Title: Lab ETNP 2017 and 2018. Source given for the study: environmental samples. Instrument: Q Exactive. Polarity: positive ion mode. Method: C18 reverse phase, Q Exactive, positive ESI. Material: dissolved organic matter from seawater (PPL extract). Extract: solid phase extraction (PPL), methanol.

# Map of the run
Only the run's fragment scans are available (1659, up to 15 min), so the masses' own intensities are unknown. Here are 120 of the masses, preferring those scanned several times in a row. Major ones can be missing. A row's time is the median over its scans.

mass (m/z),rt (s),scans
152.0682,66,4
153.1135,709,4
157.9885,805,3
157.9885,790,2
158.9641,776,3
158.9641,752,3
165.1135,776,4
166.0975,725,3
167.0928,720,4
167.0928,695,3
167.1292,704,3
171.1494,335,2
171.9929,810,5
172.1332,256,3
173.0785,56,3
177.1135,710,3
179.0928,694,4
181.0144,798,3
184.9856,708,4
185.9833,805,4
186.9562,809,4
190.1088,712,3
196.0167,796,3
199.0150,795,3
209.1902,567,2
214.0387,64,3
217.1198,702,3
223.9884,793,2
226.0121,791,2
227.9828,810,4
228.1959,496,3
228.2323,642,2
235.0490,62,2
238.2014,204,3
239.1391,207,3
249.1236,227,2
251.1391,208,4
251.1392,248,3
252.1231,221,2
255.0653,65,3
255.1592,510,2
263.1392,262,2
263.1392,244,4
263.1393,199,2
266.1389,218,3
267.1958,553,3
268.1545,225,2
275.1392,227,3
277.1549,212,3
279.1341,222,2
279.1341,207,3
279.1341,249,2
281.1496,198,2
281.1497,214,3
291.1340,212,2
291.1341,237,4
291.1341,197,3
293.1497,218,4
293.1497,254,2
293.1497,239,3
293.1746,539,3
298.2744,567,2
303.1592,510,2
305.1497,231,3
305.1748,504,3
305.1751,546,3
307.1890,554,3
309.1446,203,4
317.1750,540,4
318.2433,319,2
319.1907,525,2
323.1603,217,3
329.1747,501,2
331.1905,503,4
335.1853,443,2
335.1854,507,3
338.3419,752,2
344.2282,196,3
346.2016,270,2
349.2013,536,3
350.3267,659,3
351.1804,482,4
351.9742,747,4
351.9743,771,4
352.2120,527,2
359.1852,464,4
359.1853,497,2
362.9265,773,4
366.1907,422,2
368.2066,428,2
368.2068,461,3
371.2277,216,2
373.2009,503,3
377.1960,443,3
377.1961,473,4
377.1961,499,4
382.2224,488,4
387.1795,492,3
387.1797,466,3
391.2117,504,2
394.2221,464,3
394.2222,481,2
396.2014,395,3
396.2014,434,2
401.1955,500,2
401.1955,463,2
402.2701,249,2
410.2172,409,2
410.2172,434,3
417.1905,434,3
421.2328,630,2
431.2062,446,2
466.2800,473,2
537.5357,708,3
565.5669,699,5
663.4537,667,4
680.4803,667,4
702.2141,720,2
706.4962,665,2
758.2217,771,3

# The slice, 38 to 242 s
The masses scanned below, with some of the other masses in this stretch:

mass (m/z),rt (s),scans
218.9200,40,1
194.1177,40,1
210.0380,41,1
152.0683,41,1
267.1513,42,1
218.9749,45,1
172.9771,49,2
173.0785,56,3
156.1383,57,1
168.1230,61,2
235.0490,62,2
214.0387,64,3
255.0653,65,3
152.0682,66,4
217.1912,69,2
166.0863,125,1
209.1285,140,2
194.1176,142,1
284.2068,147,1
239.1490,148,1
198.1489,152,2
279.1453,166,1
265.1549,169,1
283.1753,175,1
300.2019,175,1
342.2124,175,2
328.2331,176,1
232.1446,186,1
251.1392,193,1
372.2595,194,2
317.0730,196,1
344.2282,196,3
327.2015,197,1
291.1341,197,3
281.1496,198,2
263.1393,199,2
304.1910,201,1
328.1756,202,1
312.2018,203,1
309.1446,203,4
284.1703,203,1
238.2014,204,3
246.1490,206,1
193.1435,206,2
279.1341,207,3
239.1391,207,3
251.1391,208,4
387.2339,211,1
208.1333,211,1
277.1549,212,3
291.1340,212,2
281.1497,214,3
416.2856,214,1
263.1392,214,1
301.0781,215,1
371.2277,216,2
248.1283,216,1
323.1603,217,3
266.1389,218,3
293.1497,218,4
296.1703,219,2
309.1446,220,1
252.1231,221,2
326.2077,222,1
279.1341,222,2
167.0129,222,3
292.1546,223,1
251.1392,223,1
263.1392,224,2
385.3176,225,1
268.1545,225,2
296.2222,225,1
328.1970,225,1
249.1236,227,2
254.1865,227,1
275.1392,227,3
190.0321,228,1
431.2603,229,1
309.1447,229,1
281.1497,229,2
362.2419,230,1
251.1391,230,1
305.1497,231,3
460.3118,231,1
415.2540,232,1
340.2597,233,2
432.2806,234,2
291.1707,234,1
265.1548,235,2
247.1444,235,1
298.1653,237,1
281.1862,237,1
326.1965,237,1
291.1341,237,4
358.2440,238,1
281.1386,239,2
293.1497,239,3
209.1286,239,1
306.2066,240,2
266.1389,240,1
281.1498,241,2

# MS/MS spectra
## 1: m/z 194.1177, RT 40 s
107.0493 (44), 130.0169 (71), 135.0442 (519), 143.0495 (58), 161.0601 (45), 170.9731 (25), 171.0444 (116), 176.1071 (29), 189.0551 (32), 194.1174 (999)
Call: The ion is C11H16NO2+. (p = 0.99).
Peak formulas, by exact mass: 194.1174: C11H16NO2+ (precursor); 176.1071: C11H14NO+; 135.0442: C8H7O2+; 107.0493: C7H7O+

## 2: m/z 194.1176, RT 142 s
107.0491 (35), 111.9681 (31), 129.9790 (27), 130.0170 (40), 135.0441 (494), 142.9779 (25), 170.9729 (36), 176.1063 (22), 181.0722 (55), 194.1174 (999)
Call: The ion is C11H16NO2+. (p = 0.96).
Possible structures for C11H16NO2 [M]+ (probability): (4-carboxyphenyl)methyl-trimethylazanium, C[N+](C)(C)Cc1ccc(C(=O)O)cc1 0.38; something else 0.62
Peak formulas, by exact mass: 194.1174: C11H16NO2+ (precursor); 176.1063: C11H14NO+; 135.0441: C8H7O2+; 107.0491: C7H7O+

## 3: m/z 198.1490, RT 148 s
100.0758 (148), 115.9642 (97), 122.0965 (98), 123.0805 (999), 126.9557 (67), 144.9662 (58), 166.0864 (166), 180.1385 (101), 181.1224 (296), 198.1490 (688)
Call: The ion is C11H20NO2+. (p = 0.99).
Peak formulas, by exact mass: 198.1490: C11H20NO2+ (precursor); 181.1224: C11H17O2+; 180.1385: C11H18NO+; 123.0805: C8H11O+; 122.0965: C8H12N+; 100.0758: C5H10NO+

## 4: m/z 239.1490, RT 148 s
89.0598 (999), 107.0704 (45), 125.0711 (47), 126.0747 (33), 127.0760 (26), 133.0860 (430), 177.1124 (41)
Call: The ion is C10H23O6+. May be an in-source fragment. (p = 1.00).
Peak formulas, by exact mass: 177.1124: C8H17O4+; 133.0860: C6H13O3+; 107.0704: C4H11O3+; 89.0598: C4H9O2+

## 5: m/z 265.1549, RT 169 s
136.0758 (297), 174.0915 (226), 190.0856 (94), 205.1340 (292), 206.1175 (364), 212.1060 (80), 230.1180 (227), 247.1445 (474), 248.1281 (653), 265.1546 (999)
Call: The ion is C14H21N2O3+. (p = 0.98).
Peak formulas, by exact mass: 265.1546: C14H21N2O3+ (precursor); 248.1281: C14H18NO3+; 247.1445: C14H19N2O2+; 230.1180: C14H16NO2+; 206.1175: C12H16NO2+; 205.1340: C12H17N2O+; 190.0856: C11H12NO2+; 174.0915: C11H12NO+; 136.0758: C8H10NO+

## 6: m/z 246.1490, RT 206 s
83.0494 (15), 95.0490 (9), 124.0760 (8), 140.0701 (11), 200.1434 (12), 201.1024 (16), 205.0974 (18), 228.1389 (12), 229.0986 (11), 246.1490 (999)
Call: Ion formula probably C15H20NO2+. (p = 0.86).
Possible structures for C15H19NO2 [M+H]+ (probability): Cc1ccc(C23CCC(=O)N2CCCO3)c(C)c1 0.09; Cc1c(C)c2c(c3c1C(C)CC3C)NC(=O)C2O 0.08; something else 0.83
Peak formulas, by exact mass: 246.1490: C15H20NO2+ (precursor); 228.1389: C15H18NO+; 200.1434: C14H18N+; 140.0701: C7H10NO2+; 124.0760: C7H10NO+; 95.0490: C6H7O+; 83.0494: C5H7O+

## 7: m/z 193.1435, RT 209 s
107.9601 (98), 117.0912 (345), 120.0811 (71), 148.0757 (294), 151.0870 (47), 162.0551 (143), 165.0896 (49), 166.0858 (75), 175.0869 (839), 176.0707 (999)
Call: The ion is C9H21O4+. This scan alone may not settle the call. Much of the strong signal is not assigned to this ion.

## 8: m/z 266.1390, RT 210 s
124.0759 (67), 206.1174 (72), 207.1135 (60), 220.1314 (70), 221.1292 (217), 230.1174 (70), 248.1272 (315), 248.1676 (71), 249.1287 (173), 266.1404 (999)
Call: The ion is C14H20NO4+.

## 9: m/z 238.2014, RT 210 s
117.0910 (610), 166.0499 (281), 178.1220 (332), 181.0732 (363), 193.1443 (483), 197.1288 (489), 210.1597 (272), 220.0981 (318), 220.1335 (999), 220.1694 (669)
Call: Ion formula probably C11H28NO4+. This scan alone may not settle the call.

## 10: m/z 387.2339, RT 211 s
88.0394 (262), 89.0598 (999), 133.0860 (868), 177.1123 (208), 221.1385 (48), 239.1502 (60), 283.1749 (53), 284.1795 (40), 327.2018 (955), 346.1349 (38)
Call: Ion C15H35N2O9+, likely [M+NH4]+ of C15H31NO9; structure open. (p = 0.81).
Possible structures for C15H31NO9 [M+NH4]+ (probability): NC(=O)OCCOCCOCCOCCOCCOCCOCCO (in silico) 0.20; something else 0.80
Peak formulas, by exact mass: 327.2018: C14H31O8+; 283.1749: C12H27O7+; 239.1502: C10H23O6+; 221.1385: C10H21O5+; 177.1123: C8H17O4+; 133.0860: C6H13O3+; 89.0598: C4H9O2+; 88.0394: C3H6NO2+

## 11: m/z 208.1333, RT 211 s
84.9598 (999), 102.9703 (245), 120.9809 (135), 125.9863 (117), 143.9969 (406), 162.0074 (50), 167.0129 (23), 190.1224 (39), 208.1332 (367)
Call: Ion formula probably C12H18NO2+. May be an in-source fragment. Much of the strong signal is not assigned to this ion.

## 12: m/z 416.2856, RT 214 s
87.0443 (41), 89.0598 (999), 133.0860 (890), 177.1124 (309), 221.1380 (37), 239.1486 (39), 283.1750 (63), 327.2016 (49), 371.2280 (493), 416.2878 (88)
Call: Ion C18H42NO9+, likely [M+NH4]+ of C18H38O9; structure open. (p = 0.84).
Possible structures for C18H38O9 [M+NH4]+ (probability): 3,6,9,12,15,18,21,24-octaoxahexacosan-1-ol, CCOCCOCCOCCOCCOCCOCCOCCOCCO 0.41; something else 0.59
Peak formulas, by exact mass: 416.2878: C18H42NO9+ (precursor); 371.2280: C16H35O9+; 327.2016: C14H31O8+; 283.1750: C12H27O7+; 177.1124: C8H17O4+; 133.0860: C6H13O3+; 89.0598: C4H9O2+; 87.0443: C4H7O2+

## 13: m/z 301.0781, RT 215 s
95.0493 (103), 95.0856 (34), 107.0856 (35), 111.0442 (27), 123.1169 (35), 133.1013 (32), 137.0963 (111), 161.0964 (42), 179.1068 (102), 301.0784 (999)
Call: Small ions: 137.0963 C9H13O+, 111.0442 C6H7O2+, 107.0856 C8H11+, 95.0856 C7H11+, 95.0493 C6H7O+.

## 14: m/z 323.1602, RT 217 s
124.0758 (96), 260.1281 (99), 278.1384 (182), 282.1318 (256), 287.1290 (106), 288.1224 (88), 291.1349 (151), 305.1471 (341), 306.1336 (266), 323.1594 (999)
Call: Ion formula probably C16H23N2O5+. (p = 0.75).
Peak formulas, by exact mass: 323.1594: C16H23N2O5+ (precursor); 306.1336: C16H20NO5+; 291.1349: C15H19N2O4+; 288.1224: C16H18NO4+; 278.1384: C15H20NO4+; 260.1281: C15H18NO3+; 124.0758: C7H10NO+

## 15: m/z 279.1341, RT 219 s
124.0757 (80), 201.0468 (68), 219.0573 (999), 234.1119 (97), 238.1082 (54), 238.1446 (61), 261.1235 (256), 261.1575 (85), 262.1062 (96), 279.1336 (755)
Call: Ion formula probably C14H19N2O4+. This scan alone may not settle the call.

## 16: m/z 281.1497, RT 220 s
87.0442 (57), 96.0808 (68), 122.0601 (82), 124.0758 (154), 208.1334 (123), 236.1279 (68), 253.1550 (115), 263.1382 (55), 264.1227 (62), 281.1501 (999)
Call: The ion is C14H21N2O4+. (p = 0.91).
Peak formulas, by exact mass: 281.1501: C14H21N2O4+ (precursor); 264.1227: C14H18NO4+; 253.1550: C13H21N2O3+; 236.1279: C13H18NO3+; 208.1334: C12H18NO2+; 124.0758: C7H10NO+; 122.0601: C7H8NO+; 96.0808: C6H10N+; 87.0442: C4H7O2+

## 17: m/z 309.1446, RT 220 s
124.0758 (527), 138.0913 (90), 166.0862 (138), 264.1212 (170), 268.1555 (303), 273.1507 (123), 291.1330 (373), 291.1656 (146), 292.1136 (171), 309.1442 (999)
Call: The ion is C15H21N2O5+. (p = 0.98).
Peak formulas, by exact mass: 309.1442: C15H21N2O5+ (precursor); 166.0862: C9H12NO2+; 138.0913: C8H12NO+; 124.0758: C7H10NO+

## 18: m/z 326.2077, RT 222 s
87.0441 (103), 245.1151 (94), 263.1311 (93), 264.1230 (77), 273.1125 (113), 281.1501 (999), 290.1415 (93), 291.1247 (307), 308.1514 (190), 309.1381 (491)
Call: Mass differences fit C2H7N to 281.1501. Small ions: 87.0441 C4H7O2+.

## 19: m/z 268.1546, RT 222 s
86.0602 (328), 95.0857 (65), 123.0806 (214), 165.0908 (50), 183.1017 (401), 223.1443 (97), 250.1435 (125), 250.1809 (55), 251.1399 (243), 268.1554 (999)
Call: The ion is C14H22NO4+. (p = 0.98).
Peak formulas, by exact mass: 268.1554: C14H22NO4+ (precursor); 250.1435: C14H20NO3+; 183.1017: C10H15O3+; 165.0908: C10H13O2+; 123.0806: C8H11O+; 95.0857: C7H11+; 86.0602: C4H8NO+

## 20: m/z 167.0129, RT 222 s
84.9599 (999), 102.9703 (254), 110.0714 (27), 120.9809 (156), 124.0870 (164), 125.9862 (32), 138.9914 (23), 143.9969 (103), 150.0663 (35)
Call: Probably not a sample metabolite as such: calcium adduct ion, CaC5H7N2O2+. (p = 0.89)

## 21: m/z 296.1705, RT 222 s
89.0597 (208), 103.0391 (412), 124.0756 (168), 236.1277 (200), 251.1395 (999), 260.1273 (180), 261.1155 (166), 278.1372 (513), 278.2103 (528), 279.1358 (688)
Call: Ion formula probably C12H26NO7+. This scan alone may not settle the call.

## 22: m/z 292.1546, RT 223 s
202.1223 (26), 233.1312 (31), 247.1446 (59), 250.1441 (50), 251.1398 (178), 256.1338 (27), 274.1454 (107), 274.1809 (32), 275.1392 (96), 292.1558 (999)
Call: Ion C16H22NO4+, likely [M+H]+ of C16H21NO4; structure open.

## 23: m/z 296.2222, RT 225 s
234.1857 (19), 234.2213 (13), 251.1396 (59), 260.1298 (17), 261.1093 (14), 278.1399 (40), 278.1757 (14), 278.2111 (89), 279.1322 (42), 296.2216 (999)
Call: Ion formula probably C17H30NO3+.

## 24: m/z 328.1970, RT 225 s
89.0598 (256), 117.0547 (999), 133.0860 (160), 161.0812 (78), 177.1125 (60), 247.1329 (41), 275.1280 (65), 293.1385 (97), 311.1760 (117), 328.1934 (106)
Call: Tentatively COC(=O)COCCOCCOCCOCCOCCO or a related isomer (C13H26O8, [M+NH4]+). (p = 0.52).
Possible structures for C13H26O8 [M+NH4]+ (probability): COC(=O)COCCOCCOCCOCCOCCO 0.24; something else 0.76
Peak formulas, by exact mass: 328.1934: C13H30NO8+ (precursor); 177.1125: C8H17O4+; 161.0812: C7H13O4+; 133.0860: C6H13O3+; 117.0547: C5H9O3+; 89.0598: C4H9O2+

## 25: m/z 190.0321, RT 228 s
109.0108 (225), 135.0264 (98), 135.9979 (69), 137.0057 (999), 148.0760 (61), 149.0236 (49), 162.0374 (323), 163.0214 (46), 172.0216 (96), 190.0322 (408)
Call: The ion is C10H8NOS+. (p = 0.99).
Peak formulas, by exact mass: 190.0322: C10H8NOS+ (precursor); 172.0216: C10H6NS+; 163.0214: C9H7OS+; 162.0374: C9H8NS+; 137.0057: C7H5OS+; 135.0264: C8H7S+; 109.0108: C6H5S+

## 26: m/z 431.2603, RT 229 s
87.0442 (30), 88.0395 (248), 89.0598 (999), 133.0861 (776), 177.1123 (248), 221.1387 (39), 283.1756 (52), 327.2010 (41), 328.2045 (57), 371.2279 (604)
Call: Ion C17H39N2O10+, likely [M+NH4]+ of C17H35NO10; structure open. (p = 0.80).
Possible structures for C17H35NO10 [M+NH4]+ (probability): NC(=O)OCCOCCOCCOCCOCCOCCOCCOCCO (in silico) 0.22; something else 0.78
Peak formulas, by exact mass: 371.2279: C16H35O9+; 327.2010: C14H31O8+; 283.1756: C12H27O7+; 177.1123: C8H17O4+; 133.0861: C6H13O3+; 89.0598: C4H9O2+; 88.0395: C3H6NO2+

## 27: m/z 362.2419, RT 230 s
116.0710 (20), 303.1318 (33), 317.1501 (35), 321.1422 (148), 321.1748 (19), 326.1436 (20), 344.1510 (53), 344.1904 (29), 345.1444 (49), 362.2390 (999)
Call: Small ions: 116.0710 C5H10NO2+.

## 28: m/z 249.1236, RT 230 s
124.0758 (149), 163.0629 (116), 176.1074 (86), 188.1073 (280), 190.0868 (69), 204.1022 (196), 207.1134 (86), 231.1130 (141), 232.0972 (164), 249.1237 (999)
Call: The ion is C13H17N2O3+. (p = 0.99).
Peak formulas, by exact mass: 249.1237: C13H17N2O3+ (precursor); 232.0972: C13H14NO3+; 231.1130: C13H15N2O2+; 207.1134: C11H15N2O2+; 204.1022: C12H14NO2+; 190.0868: C11H12NO2+; 188.1073: C12H14NO+; 176.1074: C11H14NO+; 163.0629: C9H9NO2+•; 124.0758: C7H10NO+

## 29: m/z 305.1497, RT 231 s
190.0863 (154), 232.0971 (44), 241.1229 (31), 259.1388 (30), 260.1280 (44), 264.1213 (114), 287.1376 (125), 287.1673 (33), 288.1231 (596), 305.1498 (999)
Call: Ion formula probably C16H21N2O4+. (p = 0.65).
Peak formulas, by exact mass: 305.1498: C16H21N2O4+ (precursor); 288.1231: C16H18NO4+; 260.1280: C15H18NO3+; 232.0971: C13H14NO3+; 190.0863: C11H12NO2+

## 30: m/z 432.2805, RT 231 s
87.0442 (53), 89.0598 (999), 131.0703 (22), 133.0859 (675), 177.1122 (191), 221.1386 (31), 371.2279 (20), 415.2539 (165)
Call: Likely Nonaethylene glycol, OCCOCCOCCOCCOCCOCCOCCOCCOCCO (C18H38O10, [M+NH4]+). (p = 0.88). Class: Organooxygen compounds.
Possible structures for C18H38O10 [M+NH4]+ (probability): Nonaethylene glycol, OCCOCCOCCOCCOCCOCCOCCOCCOCCO 0.88; something else 0.12
Peak formulas, by exact mass: 415.2539: C18H39O10+; 177.1122: C8H17O4+ from *CCOCCOCCOCCO; 133.0859: C6H13O3+ from *CCOCCOCCO; 89.0598: C4H9O2+ from *CCOCCO; 87.0442: C4H7O2+

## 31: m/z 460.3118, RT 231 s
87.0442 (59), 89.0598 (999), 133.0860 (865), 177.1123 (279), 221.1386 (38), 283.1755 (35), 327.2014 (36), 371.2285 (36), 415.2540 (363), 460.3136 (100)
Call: Tentatively PEG-10EO, CCOCCOCCOCCOCCOCCOCCOCCOCCOCCO (C20H42O10, [M+NH4]+). (p = 0.55). Class: Organooxygen compounds.
Possible structures for C20H42O10 [M+NH4]+ (probability): PEG-10EO, CCOCCOCCOCCOCCOCCOCCOCCOCCOCCO 0.55; something else 0.45
Peak formulas, by exact mass: 460.3136: C20H46NO10+ (precursor); 415.2540: C18H39O10+; 177.1123: C8H17O4+; 133.0860: C6H13O3+; 89.0598: C4H9O2+; 87.0442: C4H7O2+

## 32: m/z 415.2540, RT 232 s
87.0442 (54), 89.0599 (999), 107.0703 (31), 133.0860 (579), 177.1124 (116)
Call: Appears at about the same time as scan 30, and together they fit one molecule, C18H38O10, as [M+NH4]+ there and [M+H]+ here. So this ion is probably C18H39O10+.
Peak formulas, by exact mass: 177.1124: C8H17O4+; 133.0860: C6H13O3+; 89.0599: C4H9O2+; 87.0442: C4H7O2+

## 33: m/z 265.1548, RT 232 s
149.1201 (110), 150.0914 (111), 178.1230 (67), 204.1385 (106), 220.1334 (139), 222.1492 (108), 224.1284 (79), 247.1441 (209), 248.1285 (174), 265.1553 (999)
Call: The ion is C14H21N2O3+. (p = 0.98).
Peak formulas, by exact mass: 265.1553: C14H21N2O3+ (precursor); 248.1285: C14H18NO3+; 247.1441: C14H19N2O2+; 224.1284: C12H18NO3+; 222.1492: C13H20NO2+; 220.1334: C13H18NO2+; 204.1385: C13H18NO+; 178.1230: C11H16NO+; 150.0914: C9H12NO+; 149.1201: C10H15N+•

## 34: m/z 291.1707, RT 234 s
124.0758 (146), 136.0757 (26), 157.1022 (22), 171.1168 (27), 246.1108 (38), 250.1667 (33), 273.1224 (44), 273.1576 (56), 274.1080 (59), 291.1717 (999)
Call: Ion C16H23N2O3+, likely [M+H]+ of C16H22N2O3; structure open. (p = 0.90).
Peak formulas, by exact mass: 291.1717: C16H23N2O3+ (precursor); 171.1168: C13H15+; 157.1022: C12H13+; 136.0757: C8H10NO+; 124.0758: C7H10NO+

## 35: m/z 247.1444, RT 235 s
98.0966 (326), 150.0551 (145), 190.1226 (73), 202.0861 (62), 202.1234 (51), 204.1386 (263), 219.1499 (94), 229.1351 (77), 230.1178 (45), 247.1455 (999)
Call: The ion is C14H19N2O2+. (p = 0.99).
Peak formulas, by exact mass: 247.1455: C14H19N2O2+ (precursor); 230.1178: C14H16NO2+; 219.1499: C13H19N2O+; 204.1386: C13H18NO+; 202.1234: C13H16NO+; 202.0861: C12H12NO2+; 190.1226: C12H16NO+; 150.0551: C8H8NO2+; 98.0966: C6H12N+

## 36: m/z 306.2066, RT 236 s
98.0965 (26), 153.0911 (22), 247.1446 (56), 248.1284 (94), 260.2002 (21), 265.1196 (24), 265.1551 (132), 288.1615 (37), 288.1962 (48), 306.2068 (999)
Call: Ion formula probably C18H28NO3+.

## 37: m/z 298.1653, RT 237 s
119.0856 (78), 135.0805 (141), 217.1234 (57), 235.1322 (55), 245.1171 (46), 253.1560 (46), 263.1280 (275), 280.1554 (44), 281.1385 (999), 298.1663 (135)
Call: The ion is C15H24NO5+. (p = 1.00).
Peak formulas, by exact mass: 298.1663: C15H24NO5+ (precursor); 281.1385: C15H21O5+; 280.1554: C15H22NO4+; 263.1280: C15H19O4+; 245.1171: C15H17O3+; 235.1322: C14H19O3+; 217.1234: C14H17O2+; 135.0805: C9H11O+; 119.0856: C9H11+

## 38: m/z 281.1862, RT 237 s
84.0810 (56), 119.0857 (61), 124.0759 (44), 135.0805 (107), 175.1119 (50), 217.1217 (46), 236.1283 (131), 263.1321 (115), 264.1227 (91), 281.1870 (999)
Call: Mass differences fit C2H7N to 236.1283. Small ions: 135.0805 C9H11O+, 124.0759 C7H10NO+, 119.0857 C9H11+, 84.0810 C5H10N+. Commonly read as 84.0810 (lysine or pipecolate immonium), though other structures fit.

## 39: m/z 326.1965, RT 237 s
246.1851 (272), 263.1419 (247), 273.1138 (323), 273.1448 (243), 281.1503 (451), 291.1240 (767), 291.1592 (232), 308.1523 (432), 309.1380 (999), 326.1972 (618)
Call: Probably not a sample metabolite as such: calcium adduct ion, CaC11H32N3O5+. (p = 0.53)

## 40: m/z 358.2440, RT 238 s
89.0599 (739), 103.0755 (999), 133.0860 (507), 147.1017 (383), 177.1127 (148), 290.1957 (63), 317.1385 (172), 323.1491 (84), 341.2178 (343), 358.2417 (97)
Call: Likely COCCOCCOCCOCCOCCOCCOCCO (C15H32O8, [M+NH4]+). (p = 0.74). Class: Organooxygen compounds.
Possible structures for C15H32O8 [M+NH4]+ (probability): COCCOCCOCCOCCOCCOCCOCCO 0.74; something else 0.26
Peak formulas, by exact mass: 358.2417: C15H36NO8+ (precursor); 341.2178: C15H33O8+; 290.1957: C14H28NO5+; 177.1127: C8H17O4+; 147.1017: C7H15O3+ from *CCOCCOCCOC; 133.0860: C6H13O3+; 103.0755: C5H11O2+ from *CCOCCOC; 89.0599: C4H9O2+

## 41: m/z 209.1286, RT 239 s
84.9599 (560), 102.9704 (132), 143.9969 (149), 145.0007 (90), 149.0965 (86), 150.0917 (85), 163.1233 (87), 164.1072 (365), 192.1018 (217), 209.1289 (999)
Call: Ion formula probably C11H17N2O2+. This scan alone may not settle the call.

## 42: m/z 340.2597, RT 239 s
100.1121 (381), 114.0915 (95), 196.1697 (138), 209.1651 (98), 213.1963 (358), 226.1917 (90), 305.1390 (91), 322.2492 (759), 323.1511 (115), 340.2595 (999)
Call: The ion is C18H34N3O3+. (p = 0.97).
Peak formulas, by exact mass: 340.2595: C18H34N3O3+ (precursor); 322.2492: C18H32N3O2+; 226.1917: C12H24N3O+; 213.1963: C12H25N2O+; 209.1651: C12H21N2O+; 196.1697: C12H22NO+; 114.0915: C6H12NO+; 100.1121: C6H14N+

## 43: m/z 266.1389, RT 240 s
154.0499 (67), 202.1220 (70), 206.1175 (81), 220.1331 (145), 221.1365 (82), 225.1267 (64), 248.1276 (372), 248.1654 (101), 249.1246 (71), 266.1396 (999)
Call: The ion is C14H20NO4+. (p = 0.98).
Peak formulas, by exact mass: 266.1396: C14H20NO4+ (precursor); 248.1276: C14H18NO3+; 220.1331: C13H18NO2+; 206.1175: C12H16NO2+; 202.1220: C13H16NO+; 154.0499: C7H8NO3+

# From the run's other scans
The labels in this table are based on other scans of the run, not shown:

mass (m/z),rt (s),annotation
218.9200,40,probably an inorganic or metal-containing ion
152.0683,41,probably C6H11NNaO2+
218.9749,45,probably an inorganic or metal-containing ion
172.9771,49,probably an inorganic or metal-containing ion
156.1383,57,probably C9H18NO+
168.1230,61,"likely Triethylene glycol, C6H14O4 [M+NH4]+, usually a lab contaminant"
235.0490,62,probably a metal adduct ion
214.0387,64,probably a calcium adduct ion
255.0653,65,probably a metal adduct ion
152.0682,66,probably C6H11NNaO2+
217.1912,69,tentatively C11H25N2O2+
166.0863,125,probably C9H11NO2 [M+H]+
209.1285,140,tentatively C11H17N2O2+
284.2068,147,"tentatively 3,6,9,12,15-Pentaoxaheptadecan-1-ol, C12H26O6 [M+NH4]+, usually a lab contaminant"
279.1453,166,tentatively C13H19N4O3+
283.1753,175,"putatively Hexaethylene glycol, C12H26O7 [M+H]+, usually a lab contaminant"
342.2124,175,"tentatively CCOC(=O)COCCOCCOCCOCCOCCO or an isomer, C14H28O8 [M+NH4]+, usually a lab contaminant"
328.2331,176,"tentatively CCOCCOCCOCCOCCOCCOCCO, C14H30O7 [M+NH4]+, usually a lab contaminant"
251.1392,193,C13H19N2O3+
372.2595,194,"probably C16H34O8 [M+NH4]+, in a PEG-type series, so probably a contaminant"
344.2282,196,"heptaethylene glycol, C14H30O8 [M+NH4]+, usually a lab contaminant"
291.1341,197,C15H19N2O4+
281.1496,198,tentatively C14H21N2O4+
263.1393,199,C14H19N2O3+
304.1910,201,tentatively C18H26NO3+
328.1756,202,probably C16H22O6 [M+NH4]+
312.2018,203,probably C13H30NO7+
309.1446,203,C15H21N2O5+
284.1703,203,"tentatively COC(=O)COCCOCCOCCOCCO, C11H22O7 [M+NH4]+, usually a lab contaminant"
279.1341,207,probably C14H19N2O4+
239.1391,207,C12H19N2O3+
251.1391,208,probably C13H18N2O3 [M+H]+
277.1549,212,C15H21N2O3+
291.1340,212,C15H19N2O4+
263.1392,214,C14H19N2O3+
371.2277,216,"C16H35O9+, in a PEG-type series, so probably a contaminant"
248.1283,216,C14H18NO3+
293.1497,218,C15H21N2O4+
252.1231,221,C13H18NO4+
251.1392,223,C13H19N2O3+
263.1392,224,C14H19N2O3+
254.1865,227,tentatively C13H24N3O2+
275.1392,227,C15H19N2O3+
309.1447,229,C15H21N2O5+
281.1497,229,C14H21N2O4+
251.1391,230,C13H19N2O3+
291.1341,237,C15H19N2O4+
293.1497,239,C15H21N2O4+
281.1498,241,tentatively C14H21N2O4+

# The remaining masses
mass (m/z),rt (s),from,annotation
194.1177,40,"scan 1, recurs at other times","C11H16NO2+ (perhaps background, or a peak's tail)"
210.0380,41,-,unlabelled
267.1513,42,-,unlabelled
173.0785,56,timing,"probably [M+Na]+ of the molecule that gives 168.1230 (likely Triethylene glycol), usually a lab contaminant"
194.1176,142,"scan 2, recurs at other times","C11H16NO2+ (perhaps background, or a peak's tail)"
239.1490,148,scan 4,"C10H23O6+, in a PEG-type series, so probably a contaminant"
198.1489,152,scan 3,C11H20NO2+
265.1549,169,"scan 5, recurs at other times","C14H21N2O3+ (perhaps background, or a peak's tail)"
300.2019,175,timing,"probably [M+NH4]+ of the molecule that gives 283.1753 (putatively Hexaethylene glycol), usually a lab contaminant"
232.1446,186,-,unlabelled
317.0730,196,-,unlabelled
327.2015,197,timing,"probably [M+H]+ of the molecule that gives 344.2282 (heptaethylene glycol), usually a lab contaminant"
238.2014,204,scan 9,tentatively C11H28NO4+
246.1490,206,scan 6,tentatively C15H20NO2+
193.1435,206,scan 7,probably C9H21O4+ (the spectrum may be mixed)
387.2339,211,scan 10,probably C15H31NO9 [M+NH4]+
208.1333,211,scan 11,tentatively C12H18NO2+ (the spectrum may be mixed)
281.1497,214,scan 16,C14H21N2O4+
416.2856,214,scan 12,"probably C18H38O9 [M+NH4]+, in a PEG-type series, so probably a contaminant"
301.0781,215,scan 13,unlabelled
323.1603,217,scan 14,tentatively C16H23N2O5+
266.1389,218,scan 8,probably C14H20NO4+
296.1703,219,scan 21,tentatively C12H26NO7+
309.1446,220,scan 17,C15H21N2O5+
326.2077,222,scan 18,unlabelled
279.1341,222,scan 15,tentatively C14H19N2O4+
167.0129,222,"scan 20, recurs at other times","probably a calcium adduct ion (perhaps background, or a peak's tail)"
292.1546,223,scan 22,probably C16H21NO4 [M+H]+
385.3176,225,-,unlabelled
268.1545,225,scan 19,C14H22NO4+
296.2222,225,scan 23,tentatively C17H30NO3+
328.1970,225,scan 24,"tentatively COC(=O)COCCOCCOCCOCCOCCO or an isomer, C13H26O8 [M+NH4]+, usually a lab contaminant"
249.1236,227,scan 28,C13H17N2O3+
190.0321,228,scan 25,C10H8NOS+
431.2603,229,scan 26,probably C17H35NO10 [M+NH4]+
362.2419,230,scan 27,unlabelled
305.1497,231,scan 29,tentatively C16H21N2O4+
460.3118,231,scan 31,"tentatively PEG-10EO, C20H42O10 [M+NH4]+, usually a lab contaminant"
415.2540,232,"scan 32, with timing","probably [M+H]+ of the molecule that gives 432.2806 (likely Nonaethylene glycol), usually a lab contaminant"
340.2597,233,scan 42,C18H34N3O3+
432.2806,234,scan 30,"likely Nonaethylene glycol, C18H38O10 [M+NH4]+, usually a lab contaminant"
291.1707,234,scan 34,probably C16H22N2O3 [M+H]+
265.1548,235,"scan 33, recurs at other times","C14H21N2O3+ (perhaps background, or a peak's tail)"
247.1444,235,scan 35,C14H19N2O2+
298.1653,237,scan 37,C15H24NO5+
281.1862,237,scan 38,unlabelled
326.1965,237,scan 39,probably a calcium adduct ion
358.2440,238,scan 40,"likely COCCOCCOCCOCCOCCOCCOCCO, C15H32O8 [M+NH4]+, usually a lab contaminant"
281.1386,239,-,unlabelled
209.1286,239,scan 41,tentatively C11H17N2O2+
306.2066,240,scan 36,tentatively C18H28NO3+
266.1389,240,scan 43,C14H20NO4+

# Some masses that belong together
- At 61 s, 2 masses probably come from one molecule, likely Triethylene glycol (C6H14O4), usually a lab contaminant: 168.1230 [M+NH4]+ and 173.0785 [M+Na]+.
- At 175 s, 2 masses probably come from one molecule, putatively Hexaethylene glycol (C12H26O7), usually a lab contaminant: 283.1753 [M+H]+ and 300.2019 [M+NH4]+.
- At 196 s, 2 masses probably come from one molecule, heptaethylene glycol (C14H30O8), usually a lab contaminant: 344.2282 [M+NH4]+ and 327.2015 [M+H]+.
- At 234 s, 2 masses probably come from one molecule, likely Nonaethylene glycol (C18H38O10), usually a lab contaminant: 432.2806 [M+NH4]+ and 415.2540 [M+H]+.